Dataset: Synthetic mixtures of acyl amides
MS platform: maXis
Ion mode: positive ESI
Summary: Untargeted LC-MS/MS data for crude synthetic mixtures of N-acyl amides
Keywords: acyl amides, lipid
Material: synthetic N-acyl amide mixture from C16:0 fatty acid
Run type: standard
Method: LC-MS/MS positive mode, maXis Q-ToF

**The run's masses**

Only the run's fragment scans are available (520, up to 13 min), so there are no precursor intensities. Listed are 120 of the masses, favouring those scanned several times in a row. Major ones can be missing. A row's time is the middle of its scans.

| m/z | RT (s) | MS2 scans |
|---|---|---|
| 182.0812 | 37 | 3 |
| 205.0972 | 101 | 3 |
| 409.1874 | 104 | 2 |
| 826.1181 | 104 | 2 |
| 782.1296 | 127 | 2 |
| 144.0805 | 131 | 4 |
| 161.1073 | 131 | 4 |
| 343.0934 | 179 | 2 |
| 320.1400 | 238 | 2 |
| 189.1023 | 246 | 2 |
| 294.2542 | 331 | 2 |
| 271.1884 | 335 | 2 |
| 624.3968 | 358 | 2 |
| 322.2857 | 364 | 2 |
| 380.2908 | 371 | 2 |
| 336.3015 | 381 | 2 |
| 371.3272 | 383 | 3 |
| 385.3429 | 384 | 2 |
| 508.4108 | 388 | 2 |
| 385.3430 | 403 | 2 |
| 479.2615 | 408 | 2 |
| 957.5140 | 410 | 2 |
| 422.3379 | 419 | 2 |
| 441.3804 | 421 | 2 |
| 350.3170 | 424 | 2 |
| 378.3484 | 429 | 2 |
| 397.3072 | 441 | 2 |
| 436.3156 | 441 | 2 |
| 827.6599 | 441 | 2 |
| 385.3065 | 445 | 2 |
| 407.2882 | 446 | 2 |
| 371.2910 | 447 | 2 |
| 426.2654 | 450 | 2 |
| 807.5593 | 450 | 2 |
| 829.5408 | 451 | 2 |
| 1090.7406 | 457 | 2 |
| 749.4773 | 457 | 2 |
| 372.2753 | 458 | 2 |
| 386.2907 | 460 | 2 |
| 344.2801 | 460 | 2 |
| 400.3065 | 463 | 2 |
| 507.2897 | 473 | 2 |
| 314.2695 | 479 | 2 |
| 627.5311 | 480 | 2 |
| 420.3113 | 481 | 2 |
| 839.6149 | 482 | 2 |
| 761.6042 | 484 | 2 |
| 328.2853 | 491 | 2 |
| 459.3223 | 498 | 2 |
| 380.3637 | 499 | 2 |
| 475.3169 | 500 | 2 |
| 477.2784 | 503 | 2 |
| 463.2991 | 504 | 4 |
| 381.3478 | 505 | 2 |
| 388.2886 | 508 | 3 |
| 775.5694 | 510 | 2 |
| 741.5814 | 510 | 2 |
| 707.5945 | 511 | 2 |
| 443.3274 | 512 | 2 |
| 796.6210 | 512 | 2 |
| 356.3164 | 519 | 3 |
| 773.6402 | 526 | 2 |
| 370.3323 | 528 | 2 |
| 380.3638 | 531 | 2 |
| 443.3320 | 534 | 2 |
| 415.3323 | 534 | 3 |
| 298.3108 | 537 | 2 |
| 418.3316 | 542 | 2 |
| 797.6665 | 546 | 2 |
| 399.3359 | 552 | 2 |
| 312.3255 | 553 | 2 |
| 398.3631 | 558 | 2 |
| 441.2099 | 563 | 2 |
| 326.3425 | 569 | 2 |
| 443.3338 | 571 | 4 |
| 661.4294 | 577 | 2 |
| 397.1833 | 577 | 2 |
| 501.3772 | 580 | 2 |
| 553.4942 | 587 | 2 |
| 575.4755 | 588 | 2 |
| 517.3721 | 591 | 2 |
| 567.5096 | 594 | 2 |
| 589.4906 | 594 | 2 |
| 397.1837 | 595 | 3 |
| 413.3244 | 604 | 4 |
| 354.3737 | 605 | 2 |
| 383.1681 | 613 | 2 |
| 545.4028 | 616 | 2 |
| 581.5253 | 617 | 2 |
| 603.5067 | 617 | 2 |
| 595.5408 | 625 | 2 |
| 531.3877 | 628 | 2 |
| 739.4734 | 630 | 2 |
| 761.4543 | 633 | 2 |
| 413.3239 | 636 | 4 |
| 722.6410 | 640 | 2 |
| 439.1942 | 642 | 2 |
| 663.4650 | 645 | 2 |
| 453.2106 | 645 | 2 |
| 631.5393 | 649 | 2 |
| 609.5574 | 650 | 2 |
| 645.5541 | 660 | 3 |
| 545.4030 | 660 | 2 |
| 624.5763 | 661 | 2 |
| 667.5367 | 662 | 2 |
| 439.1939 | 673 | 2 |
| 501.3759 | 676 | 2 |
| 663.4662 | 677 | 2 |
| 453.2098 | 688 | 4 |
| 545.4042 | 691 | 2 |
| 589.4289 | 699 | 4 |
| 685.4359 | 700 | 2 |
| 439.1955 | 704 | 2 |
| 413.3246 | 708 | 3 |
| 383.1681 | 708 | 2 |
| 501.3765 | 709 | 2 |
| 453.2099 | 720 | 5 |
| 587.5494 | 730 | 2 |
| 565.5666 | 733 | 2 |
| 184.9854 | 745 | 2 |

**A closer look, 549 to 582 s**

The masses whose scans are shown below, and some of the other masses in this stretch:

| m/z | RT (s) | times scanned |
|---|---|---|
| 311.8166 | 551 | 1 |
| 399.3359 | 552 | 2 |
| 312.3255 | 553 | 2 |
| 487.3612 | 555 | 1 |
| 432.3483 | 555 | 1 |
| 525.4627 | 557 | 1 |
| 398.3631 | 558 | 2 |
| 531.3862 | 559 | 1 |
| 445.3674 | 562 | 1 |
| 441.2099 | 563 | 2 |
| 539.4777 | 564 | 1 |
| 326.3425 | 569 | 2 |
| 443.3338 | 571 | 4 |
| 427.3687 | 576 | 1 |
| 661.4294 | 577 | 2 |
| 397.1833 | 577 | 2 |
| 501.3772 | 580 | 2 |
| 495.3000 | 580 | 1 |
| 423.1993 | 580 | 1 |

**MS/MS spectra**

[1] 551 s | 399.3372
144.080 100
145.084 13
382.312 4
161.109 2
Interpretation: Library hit: N-Palmitoyltryptamine; C26H42N2O; [M+H]+; N(CCc1c[nH]c2ccccc12)C(=O)CCCCCCCCCCCCCCC. The spectrum does not place double bonds or branches.
Peak assignments: 144.080 C10H10N+

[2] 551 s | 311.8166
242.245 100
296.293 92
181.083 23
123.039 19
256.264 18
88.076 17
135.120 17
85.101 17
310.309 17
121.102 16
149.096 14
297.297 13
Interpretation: By mass alone: 88.076 C4H10NO+, 85.101 C6H13+.

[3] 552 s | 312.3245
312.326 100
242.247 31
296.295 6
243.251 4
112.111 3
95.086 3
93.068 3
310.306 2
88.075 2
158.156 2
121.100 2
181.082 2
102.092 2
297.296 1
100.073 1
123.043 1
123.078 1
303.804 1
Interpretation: By mass alone: 112.111 C7H14N+, 88.075 C4H10NO+.

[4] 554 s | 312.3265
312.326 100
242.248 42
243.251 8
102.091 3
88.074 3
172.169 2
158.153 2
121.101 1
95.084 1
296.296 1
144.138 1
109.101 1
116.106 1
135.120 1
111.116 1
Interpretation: Tentatively amylamine-C15:0, CCCCCCCCCCCCCCC(=O)NCCCCC or a related isomer (C20H41NO, [M+H]+). Class: Fatty Acyls.
Peak assignments: 102.091 C5H12NO+; 158.153 C9H20NO+ (C11H22 lost); 172.169 C10H22NO+ (C10H20 lost); 242.248 C15H32NO+ (C5H10 lost); 312.326 precursor

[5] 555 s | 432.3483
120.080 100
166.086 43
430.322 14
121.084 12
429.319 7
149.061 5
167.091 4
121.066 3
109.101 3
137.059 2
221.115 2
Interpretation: Level 2: C27H45NO3 | [M+H]+ | C(CCCCC)CCCCCCCCCCCC(=O)NC(Cc1ccccc1)C(=O)O Chain isomers are possible.
Peak assignments: 109.101 C8H13+; 120.080 C8H10N+; 166.086 C9H12NO2+

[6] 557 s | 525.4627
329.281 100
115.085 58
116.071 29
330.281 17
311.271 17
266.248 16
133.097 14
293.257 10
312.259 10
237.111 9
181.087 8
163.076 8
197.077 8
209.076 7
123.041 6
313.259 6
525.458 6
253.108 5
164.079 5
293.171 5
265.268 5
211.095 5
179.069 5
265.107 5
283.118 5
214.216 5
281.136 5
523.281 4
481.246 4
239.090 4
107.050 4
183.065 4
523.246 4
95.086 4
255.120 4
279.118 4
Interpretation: By mass alone: 133.097 C5H13N2O2+, 116.071 C5H10NO2+.

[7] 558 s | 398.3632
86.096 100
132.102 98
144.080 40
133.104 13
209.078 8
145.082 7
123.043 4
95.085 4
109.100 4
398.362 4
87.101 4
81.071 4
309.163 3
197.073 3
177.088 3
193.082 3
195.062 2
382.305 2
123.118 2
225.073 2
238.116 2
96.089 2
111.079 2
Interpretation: C24H48NO3+; most likely C24H47NO3 as [M+H]+. No structure assigned. Class: Carboxylic acids and derivatives.
Peak assignments: 86.096 C5H12N+; 123.043 C7H7O2+; 132.102 C6H14NO2+; 398.362 precursor
Structure candidates for C24H47NO3 [M+H]+, most likely first: 4-methyl-2-(octadecanoylamino)pentanoic acid, CCCCCCCCCCCCCCCCCC(=O)NC(CC(C)C)C(=O)O 0.35; 3-methyl-2-(octadecanoylamino)pentanoic acid, CCCCCCCCCCCCCCCCCC(=O)NC(C(=O)O)C(C)CC 0.05; other 0.60

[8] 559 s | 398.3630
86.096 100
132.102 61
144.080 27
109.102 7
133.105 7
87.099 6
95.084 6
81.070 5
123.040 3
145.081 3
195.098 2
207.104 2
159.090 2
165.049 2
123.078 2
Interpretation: C24H48NO3+; most likely C24H47NO3 as [M+H]+. No structure assigned. Class: Carboxylic acids and derivatives.
Peak assignments: 81.070 C6H9+; 86.096 C5H12N+; 95.084 C7H11+; 109.102 C8H13+; 132.102 C6H14NO2+
Structure candidates for C24H47NO3 [M+H]+, most likely first: 4-methyl-2-(octadecanoylamino)pentanoic acid, CCCCCCCCCCCCCCCCCC(=O)NC(CC(C)C)C(=O)O 0.35; 3-methyl-2-(octadecanoylamino)pentanoic acid, CCCCCCCCCCCCCCCCCC(=O)NC(C(=O)O)C(C)CC 0.05; other 0.60

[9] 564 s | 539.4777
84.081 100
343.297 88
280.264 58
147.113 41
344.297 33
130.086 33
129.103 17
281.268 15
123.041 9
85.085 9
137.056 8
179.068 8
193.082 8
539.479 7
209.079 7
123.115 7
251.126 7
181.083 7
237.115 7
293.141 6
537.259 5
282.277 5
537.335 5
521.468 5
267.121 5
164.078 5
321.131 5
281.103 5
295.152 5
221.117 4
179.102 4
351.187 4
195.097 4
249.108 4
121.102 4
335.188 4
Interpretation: By mass alone: 147.113 C6H15N2O2+, 130.086 C6H12NO2+, 84.081 C5H10N+. Often a marker: 84.081 (lysine or pipecolate immonium); isomers are possible.

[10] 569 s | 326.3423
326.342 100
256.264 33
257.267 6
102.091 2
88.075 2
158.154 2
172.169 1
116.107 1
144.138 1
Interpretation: C21H44NO+; most likely C21H43NO as [M+H]+. No structure assigned.
Peak assignments: 88.075 C4H10NO+; 102.091 C5H12NO+; 158.154 C9H20NO+ (C12H24 lost); 256.264 C16H34NO+ (C5H10 lost); 326.342 precursor
Structure candidates for C21H43NO [M+H]+, most likely first: amylamine-C16:0, CCCCCCCCCCCCCCCC(=O)NCCCCC 0.16; N-(3-methylbutyl)hexadecanamide, CCCCCCCCCCCCCCCC(=O)NCCC(C)C 0.10; CCCCCCCCCCCCCCCC(=O)NCC(C)CC (in silico) 0.06; other 0.68

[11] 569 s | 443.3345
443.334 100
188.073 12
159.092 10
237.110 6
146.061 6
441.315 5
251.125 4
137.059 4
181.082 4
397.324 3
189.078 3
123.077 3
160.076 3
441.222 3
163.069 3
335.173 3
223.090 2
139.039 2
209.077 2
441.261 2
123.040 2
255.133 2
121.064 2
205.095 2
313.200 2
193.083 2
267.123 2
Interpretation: By mass alone: 159.092 C10H11N2+, 139.039 C7H7O3+. Often a marker: 159.092 (tryptophan immonium); isomers are possible.

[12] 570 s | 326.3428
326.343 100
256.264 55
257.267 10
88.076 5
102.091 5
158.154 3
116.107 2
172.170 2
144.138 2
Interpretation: The ion is C21H44NO+.

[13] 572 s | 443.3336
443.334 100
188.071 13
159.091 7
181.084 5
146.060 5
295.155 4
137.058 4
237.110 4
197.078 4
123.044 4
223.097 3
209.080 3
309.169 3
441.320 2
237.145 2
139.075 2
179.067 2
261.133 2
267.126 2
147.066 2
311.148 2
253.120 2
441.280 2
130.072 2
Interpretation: By mass alone: 159.091 C10H11N2+, 123.044 C7H7O2+. Often a marker: 159.091 (tryptophan immonium); isomers are possible.

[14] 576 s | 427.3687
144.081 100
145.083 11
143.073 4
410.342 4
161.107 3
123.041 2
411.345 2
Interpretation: C28H47N2O+; most likely C28H46N2O as [M+H]+. No structure assigned. Class: Indoles and derivatives.
Peak assignments: 144.081 C10H10N+

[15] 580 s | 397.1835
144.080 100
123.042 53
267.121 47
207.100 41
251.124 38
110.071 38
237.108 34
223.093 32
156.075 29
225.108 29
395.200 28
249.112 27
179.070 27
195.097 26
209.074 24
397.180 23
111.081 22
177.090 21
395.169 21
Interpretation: Tentative formulas, best first: C16H25N6O6+, score 0.14. Losses from the precursor: C6H10O4 to 251.124. By mass alone: 144.080 C10H10N+, 110.071 C5H8N3+. Often a marker: 110.071 (histidine immonium); isomers are possible.

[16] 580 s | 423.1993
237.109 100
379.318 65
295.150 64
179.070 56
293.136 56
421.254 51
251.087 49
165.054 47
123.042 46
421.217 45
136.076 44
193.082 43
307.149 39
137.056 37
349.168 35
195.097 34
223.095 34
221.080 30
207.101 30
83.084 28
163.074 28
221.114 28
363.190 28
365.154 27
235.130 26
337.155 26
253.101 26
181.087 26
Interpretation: Ion formula probably C20H32NaO8+.

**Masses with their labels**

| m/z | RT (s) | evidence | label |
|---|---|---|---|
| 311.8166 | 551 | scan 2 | not assigned |
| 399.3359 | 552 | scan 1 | putatively N-Palmitoyltryptamine or an isomer, C26H42N2O [M+H]+ |
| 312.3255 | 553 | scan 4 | tentatively amylamine-C15:0 or an isomer, C20H41NO [M+H]+ |
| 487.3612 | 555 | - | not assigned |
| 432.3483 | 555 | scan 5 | putatively CCCCCCCCCCCCCCCCCC(=O)NC(Cc1ccccc1)C(=O)O or an isomer, C27H45NO3 [M+H]+ |
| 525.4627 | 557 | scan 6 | not assigned |
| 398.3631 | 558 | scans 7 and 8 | probably C24H47NO3 [M+H]+ |
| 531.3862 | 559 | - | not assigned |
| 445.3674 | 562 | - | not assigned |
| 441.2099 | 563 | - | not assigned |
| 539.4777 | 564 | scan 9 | not assigned |
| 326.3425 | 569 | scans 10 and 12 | probably C21H43NO [M+H]+ |
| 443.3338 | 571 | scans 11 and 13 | not assigned |
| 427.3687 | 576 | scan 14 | probably C28H46N2O [M+H]+ |
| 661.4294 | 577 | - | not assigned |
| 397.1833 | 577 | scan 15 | not assigned |
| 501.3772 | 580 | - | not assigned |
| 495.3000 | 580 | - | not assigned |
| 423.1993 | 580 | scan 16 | tentatively C20H32NaO8+ |